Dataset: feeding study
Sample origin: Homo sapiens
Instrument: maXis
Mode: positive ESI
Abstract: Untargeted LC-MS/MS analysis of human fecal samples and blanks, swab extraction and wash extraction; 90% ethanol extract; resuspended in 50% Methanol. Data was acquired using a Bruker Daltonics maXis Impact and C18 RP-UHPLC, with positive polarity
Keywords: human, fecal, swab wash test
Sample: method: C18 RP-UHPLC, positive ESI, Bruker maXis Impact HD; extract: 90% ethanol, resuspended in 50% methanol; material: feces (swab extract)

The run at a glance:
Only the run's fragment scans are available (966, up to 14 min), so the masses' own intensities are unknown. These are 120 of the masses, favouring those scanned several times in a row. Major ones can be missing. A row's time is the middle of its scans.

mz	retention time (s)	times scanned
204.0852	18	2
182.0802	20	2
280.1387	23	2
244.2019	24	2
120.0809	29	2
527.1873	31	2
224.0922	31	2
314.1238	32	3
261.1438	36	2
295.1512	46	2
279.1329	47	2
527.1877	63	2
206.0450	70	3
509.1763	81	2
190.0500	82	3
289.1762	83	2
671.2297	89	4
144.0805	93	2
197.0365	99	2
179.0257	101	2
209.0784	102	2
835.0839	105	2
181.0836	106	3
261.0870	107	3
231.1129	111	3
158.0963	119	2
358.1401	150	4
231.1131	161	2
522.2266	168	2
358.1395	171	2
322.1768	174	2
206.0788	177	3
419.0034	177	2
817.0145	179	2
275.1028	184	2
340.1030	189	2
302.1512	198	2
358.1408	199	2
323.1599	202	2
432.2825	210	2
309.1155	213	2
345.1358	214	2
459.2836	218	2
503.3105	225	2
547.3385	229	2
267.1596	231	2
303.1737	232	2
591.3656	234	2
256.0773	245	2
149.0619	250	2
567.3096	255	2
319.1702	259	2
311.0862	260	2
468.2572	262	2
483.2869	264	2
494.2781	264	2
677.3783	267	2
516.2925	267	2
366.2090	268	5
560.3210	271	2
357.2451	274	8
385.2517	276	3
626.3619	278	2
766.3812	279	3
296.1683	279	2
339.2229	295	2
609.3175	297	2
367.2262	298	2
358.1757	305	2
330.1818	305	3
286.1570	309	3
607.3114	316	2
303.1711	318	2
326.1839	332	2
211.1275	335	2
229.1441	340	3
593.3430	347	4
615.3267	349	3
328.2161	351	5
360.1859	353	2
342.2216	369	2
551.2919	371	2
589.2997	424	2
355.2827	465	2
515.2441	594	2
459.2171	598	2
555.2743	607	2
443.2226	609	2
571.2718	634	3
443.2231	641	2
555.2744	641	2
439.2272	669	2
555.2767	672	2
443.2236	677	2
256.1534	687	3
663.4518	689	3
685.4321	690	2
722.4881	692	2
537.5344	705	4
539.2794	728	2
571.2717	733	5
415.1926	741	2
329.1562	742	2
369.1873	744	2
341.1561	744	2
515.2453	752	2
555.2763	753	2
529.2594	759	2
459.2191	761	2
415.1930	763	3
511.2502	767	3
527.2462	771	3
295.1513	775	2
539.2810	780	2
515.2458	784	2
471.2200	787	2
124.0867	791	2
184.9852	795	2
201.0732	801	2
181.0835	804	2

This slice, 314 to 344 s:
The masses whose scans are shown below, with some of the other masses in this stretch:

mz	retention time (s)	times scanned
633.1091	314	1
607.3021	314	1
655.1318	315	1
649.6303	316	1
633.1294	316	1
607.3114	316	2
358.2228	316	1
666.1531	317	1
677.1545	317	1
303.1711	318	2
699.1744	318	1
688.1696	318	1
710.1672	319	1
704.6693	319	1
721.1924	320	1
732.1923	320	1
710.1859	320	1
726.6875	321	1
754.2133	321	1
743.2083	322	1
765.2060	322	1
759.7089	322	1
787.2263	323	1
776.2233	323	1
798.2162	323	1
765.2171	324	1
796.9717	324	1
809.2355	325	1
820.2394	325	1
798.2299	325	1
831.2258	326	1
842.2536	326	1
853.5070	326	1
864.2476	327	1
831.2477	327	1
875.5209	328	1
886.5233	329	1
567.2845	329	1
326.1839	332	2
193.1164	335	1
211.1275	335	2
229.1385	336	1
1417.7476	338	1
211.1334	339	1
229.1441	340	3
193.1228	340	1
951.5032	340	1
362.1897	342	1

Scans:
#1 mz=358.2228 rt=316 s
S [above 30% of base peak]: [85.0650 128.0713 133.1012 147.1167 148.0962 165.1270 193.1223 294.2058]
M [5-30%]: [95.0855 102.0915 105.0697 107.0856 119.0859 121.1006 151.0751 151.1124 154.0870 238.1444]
Likely formula C18H31NO6 ([M+H]+, ion C18H32NO6+). Confidence 0.79.
Assigned peaks:
  294.2058 C17H28NO3+
  238.1444 C13H20NO3+
  193.1223 C12H17O2+
  165.1270 C11H17O+
  154.0870 C8H12NO2+
  151.1124 C10H15O+
  151.0751 C9H11O2+
  148.0962 C6H14NO3+
  147.1167 C11H15+
  133.1012 C10H13+
  128.0713 C6H10NO2+
  121.1006 C9H13+
  119.0859 C9H11+
  107.0856 C8H11+
  105.0697 C8H9+
  102.0915 C5H12NO+
  95.0855 C7H11+
  85.0650 C5H9O+

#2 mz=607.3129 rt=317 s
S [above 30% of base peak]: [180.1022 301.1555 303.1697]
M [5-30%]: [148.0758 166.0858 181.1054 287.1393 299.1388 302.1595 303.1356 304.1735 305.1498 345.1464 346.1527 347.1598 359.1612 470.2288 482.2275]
Likely formula C33H42N4O7 ([M+H]+, ion C33H43N4O7+). Confidence 0.86.
Assigned peaks:
  482.2275 C26H32N3O6+
  347.1598 C18H23N2O5+
  305.1498 C16H21N2O4+
  303.1697 C17H23N2O3+
  301.1555 C17H21N2O3+
  299.1388 C17H19N2O3+
  287.1393 C16H19N2O3+
  180.1022 C10H14NO2+
  166.0858 C9H12NO2+
  148.0758 C9H10NO+

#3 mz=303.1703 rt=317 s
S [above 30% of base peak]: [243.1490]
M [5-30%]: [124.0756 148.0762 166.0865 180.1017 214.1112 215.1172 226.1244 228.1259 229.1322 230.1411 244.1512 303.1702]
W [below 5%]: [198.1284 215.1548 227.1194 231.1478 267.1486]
Ion formula C17H23N2O3+; adduct and structure open. Confidence 1.00.
Assigned peaks:
  303.1702 C17H23N2O3+ precursor
  267.1486 C17H19N2O+
  243.1490 C15H19N2O+
  231.1478 C14H19N2O+
  230.1411 C14H18N2O+•
  229.1322 C14H17N2O+
  227.1194 C14H15N2O+
  215.1548 C14H19N2+
  215.1172 C13H15N2O+
  198.1284 C14H16N+
  180.1017 C10H14NO2+
  166.0865 C9H12NO2+
  148.0762 C9H10NO+

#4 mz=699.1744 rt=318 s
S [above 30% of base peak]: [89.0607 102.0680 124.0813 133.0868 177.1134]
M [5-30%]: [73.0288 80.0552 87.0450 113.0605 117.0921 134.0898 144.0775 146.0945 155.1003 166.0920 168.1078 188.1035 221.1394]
By mass alone: 117.0921 C6H13O2+, 113.0605 C6H9O2+, 89.0607 C4H9O2+, 87.0450 C4H7O2+, 73.0288 C3H5O2+. Commonly read as 89.0607 (polyethylene glycol unit), though other structures fit. Formula: undetermined. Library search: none.

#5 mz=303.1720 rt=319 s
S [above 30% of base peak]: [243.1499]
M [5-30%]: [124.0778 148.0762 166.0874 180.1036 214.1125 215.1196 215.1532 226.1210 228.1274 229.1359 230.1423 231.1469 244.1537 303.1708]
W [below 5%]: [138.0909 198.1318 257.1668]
Likely formula C17H22N2O3 ([M+H]+, ion C17H23N2O3+). A better scan would help confirm this. Confidence 0.84.
Assigned peaks:
  303.1708 C17H23N2O3+ precursor
  243.1499 C15H19N2O+
  230.1423 C14H18N2O+•
  226.1210 C15H16NO+
  215.1532 C14H19N2+
  166.0874 C9H12NO2+
  148.0762 C9H10NO+
  138.0909 C8H12NO+
Structure candidates for C17H22N2O3 [M+H]+, most likely first:
  CCC1=C(C)C(=O)NC1=Cc1[nH]c(C)c(CCC(=O)O)c1C (24%)
  CCC1=C(CC)C(=Cc2[nH]cc(CCC(=O)O)c2C)NC1=O (4%)
  CCC1=C(C)C(=O)NC1=Cc1cc(C)c(CCCC(=O)O)[nH]1 (4%)
  not listed (68%)

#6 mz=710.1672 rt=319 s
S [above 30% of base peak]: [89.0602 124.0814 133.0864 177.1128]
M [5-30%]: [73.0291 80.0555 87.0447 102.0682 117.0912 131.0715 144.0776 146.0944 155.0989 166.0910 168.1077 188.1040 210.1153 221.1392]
By mass alone: 89.0602 C4H9O2+, 87.0447 C4H7O2+, 73.0291 C3H5O2+. Commonly read as 89.0602 (polyethylene glycol unit), though other structures fit. Formula: undetermined. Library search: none.

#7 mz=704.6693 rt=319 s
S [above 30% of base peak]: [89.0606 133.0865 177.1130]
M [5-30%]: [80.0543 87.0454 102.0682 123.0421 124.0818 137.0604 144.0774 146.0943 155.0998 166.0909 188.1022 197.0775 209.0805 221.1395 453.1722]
By mass alone: 133.0865 C6H13O3+, 89.0606 C4H9O2+. Commonly read as 133.0865 (polyethylene glycol unit), 89.0606 (polyethylene glycol unit), though other structures fit. Formula: undetermined. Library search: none.

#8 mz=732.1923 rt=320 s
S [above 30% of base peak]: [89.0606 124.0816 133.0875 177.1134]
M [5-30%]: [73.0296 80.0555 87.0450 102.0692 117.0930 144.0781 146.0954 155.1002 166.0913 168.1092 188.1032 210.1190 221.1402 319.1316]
By mass alone: 89.0606 C4H9O2+, 87.0450 C4H7O2+, 73.0296 C3H5O2+. Commonly read as 89.0606 (polyethylene glycol unit), though other structures fit. Formula: undetermined. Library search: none.

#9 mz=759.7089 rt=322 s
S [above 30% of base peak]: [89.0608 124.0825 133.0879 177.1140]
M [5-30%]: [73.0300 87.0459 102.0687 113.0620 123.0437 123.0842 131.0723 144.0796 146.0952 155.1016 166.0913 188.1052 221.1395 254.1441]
By mass alone: 89.0608 C4H9O2+. Commonly read as 89.0608 (polyethylene glycol unit), though other structures fit. Formula: undetermined. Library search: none.

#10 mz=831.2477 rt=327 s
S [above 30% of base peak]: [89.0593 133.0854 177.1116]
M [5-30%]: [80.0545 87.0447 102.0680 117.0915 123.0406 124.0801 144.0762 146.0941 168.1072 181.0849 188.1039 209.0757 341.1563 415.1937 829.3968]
By mass alone: 89.0593 C4H9O2+, 87.0447 C4H7O2+. Commonly read as 89.0593 (polyethylene glycol unit), though other structures fit. Formula: undetermined. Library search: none.

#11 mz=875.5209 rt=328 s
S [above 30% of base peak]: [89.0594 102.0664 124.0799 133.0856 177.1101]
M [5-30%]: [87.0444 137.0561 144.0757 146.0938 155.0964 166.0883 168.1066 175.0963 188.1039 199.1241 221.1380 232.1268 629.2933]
By mass alone: 144.0757 C5H10N3O2+, 89.0594 C4H9O2+, 87.0444 C4H7O2+. Commonly read as 89.0594 (polyethylene glycol unit), though other structures fit. Formula: undetermined. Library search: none.

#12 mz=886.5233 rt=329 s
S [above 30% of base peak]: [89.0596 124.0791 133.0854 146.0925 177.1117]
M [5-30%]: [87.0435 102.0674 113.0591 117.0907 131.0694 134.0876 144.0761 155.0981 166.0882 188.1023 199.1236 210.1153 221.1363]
By mass alone: 144.0761 C5H10N3O2+, 89.0596 C4H9O2+, 87.0435 C4H7O2+. Commonly read as 89.0596 (polyethylene glycol unit), though other structures fit. Formula: undetermined. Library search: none.

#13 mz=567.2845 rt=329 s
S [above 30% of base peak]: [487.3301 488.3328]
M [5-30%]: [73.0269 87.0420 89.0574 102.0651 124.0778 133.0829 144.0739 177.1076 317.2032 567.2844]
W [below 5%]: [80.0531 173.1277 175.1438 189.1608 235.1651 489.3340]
Precursor loses SO3 to 487.3301. By mass alone: 102.0651 C3H8N3O+. Formula: undetermined. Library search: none.

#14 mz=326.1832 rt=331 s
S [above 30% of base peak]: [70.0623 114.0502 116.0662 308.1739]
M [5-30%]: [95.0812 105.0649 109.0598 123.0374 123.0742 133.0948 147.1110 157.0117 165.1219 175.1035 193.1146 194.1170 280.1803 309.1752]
Precursor loses H2O to 308.1739. By mass alone: 105.0649 C3H9N2O2+. Formula: undetermined. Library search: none.

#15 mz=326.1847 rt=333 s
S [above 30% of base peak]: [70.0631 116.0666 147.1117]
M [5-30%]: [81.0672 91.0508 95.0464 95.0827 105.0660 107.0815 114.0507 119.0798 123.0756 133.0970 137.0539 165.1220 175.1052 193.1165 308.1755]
Ion formula probably C14H24N5O4+. The call may need more than this one scan.

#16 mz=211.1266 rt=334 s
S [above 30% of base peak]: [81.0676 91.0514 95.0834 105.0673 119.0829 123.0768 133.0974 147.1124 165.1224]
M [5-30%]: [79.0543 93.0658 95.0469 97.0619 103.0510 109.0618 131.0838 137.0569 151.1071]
By mass alone: 165.1224 C6H17N2O3+, 151.1071 C5H15N2O3+, 147.1124 C6H15N2O2+, 79.0543 C6H7+. Formula: undetermined. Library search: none.

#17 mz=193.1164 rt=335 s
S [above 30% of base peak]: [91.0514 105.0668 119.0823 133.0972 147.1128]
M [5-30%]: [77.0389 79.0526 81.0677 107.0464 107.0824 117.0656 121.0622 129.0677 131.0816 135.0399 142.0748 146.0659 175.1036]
Formula: undetermined. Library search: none.

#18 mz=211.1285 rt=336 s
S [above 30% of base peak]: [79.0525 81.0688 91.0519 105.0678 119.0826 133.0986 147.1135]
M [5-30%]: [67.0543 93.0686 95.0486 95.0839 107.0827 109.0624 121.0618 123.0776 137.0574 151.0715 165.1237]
Precursor loses CH2O2 to 165.1237. Formula: undetermined. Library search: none.

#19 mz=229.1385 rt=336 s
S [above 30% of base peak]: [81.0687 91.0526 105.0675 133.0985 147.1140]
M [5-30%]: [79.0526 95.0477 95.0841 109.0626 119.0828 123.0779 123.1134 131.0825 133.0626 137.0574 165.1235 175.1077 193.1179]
Precursor loses 2 H2O to 193.1179, 3 H2O to 175.1077, CH2O2 + H2O to 165.1235. Formula: undetermined. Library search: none.

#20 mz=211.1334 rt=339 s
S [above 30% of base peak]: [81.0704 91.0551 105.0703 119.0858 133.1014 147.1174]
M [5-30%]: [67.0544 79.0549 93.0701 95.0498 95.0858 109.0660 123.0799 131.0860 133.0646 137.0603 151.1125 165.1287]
Likely formula C12H18O3 ([M+H]+, ion C12H19O3+). Confidence 0.76.
Assigned peaks:
  151.1125 C10H15O+
  147.1174 C11H15+
  137.0603 C8H9O2+
  133.1014 C10H13+
  133.0646 C9H9O+
  131.0860 C10H11+
  123.0799 C8H11O+
  119.0858 C9H11+
  109.0660 C7H9O+
  105.0703 C8H9+
  95.0858 C7H11+
  95.0498 C6H7O+
  93.0701 C7H9+
  91.0551 C7H7+
  81.0704 C6H9+
  79.0549 C6H7+
  67.0544 C5H7+
Structure candidates for C12H18O3 [M+H]+, most likely first:
  Jasmonic acid, CCC=CCC1C(=O)CCC1CC(=O)O (16%)
  not listed (84%)

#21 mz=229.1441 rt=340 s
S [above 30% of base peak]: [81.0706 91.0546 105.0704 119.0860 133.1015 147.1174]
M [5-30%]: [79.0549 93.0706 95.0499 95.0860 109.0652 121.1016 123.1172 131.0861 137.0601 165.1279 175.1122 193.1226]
Likely formula C12H20O4 ([M+H]+, ion C12H21O4+). Confidence 0.90.
Assigned peaks:
  193.1226 C12H17O2+
  175.1122 C12H15O+
  165.1279 C11H17O+
  147.1174 C11H15+
  133.1015 C10H13+
  131.0861 C10H11+
  123.1172 C9H15+
  121.1016 C9H13+
  119.0860 C9H11+
  109.0652 C7H9O+
  105.0704 C8H9+
  95.0860 C7H11+
  95.0499 C6H7O+
  93.0706 C7H9+
  91.0546 C7H7+
  81.0706 C6H9+
  79.0549 C6H7+

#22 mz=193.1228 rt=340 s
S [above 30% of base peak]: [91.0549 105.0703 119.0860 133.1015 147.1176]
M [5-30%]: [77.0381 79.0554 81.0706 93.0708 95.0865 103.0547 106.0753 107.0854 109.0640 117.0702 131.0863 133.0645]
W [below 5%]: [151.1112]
Appears at about the same time as scan 20, and together they fit one molecule, C12H18O3, as [M+H]+ there and [M+H-H2O]+ here. That would make the ion C12H17O2+.
Assigned peaks:
  151.1112 C10H15O+
  147.1176 C11H15+
  133.1015 C10H13+
  133.0645 C9H9O+
  131.0863 C10H11+
  119.0860 C9H11+
  117.0702 C9H9+
  109.0640 C7H9O+
  107.0854 C8H11+
  105.0703 C8H9+
  103.0547 C8H7+
  95.0865 C7H11+
  93.0708 C7H9+
  91.0549 C7H7+
  81.0706 C6H9+
  79.0554 C6H7+
  77.0381 C6H5+

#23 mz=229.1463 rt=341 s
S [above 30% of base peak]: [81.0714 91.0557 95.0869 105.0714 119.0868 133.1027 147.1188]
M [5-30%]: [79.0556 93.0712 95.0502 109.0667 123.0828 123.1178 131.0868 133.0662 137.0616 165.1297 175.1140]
Precursor loses 3 H2O to 175.1140, CH2O2 + H2O to 165.1297. By mass alone: 123.1178 C9H15+, 95.0502 C6H7O+. Formula: undetermined. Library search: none.

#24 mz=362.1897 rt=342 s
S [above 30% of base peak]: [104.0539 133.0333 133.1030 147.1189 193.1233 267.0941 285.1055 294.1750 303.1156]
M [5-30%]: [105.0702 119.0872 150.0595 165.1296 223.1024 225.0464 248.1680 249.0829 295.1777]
Precursor loses C3H9N to 303.1156. By mass alone: 105.0702 C8H9+. Formula: undetermined. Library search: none.

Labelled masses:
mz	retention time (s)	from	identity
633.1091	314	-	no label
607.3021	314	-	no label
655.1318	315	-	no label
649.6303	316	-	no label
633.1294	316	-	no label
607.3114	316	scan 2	probably C33H42N4O7 [M+H]+
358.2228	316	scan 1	probably C18H31NO6 [M+H]+
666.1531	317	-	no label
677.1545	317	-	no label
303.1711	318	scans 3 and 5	probably C17H22N2O3 [M+H]+
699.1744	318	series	likely an ethoxylated polymer, one of a series with steps of C2H4O
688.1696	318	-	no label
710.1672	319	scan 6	no label
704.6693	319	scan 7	no label
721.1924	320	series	likely an ethoxylated polymer, one of a series with steps of C2H4O
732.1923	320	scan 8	no label
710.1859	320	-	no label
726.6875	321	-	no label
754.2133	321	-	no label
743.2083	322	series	likely an ethoxylated polymer, one of a series with steps of C2H4O
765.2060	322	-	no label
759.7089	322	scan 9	no label
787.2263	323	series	likely an ethoxylated polymer, one of a series with steps of C2H4O
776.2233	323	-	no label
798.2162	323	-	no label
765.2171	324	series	likely an ethoxylated polymer, one of a series with steps of C2H4O
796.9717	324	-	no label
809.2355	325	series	likely an ethoxylated polymer, one of a series with steps of C2H4O
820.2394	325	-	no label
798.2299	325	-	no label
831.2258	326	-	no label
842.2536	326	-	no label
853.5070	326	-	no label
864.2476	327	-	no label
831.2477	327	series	likely an ethoxylated polymer, one of a series with steps of C2H4O
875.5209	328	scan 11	no label
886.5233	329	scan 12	no label
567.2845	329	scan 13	no label
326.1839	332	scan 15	tentatively C14H24N5O4+
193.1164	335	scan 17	no label
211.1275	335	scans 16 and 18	no label
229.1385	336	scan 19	no label
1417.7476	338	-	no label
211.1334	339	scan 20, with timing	probably [M+H-H2O]+ of the molecule that gives 229.1441 (C12H20O4)
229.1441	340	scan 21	probably C12H20O4 [M+H]+
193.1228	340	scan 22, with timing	probably [M+H-2H2O]+ of the molecule that gives 229.1441 (C12H20O4)
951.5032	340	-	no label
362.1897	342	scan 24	no label

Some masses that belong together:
- At 340 s, 3 masses probably come from one molecule, C12H20O4: 229.1441 [M+H]+, 211.1334 [M+H-H2O]+ and 193.1228 [M+H-2H2O]+.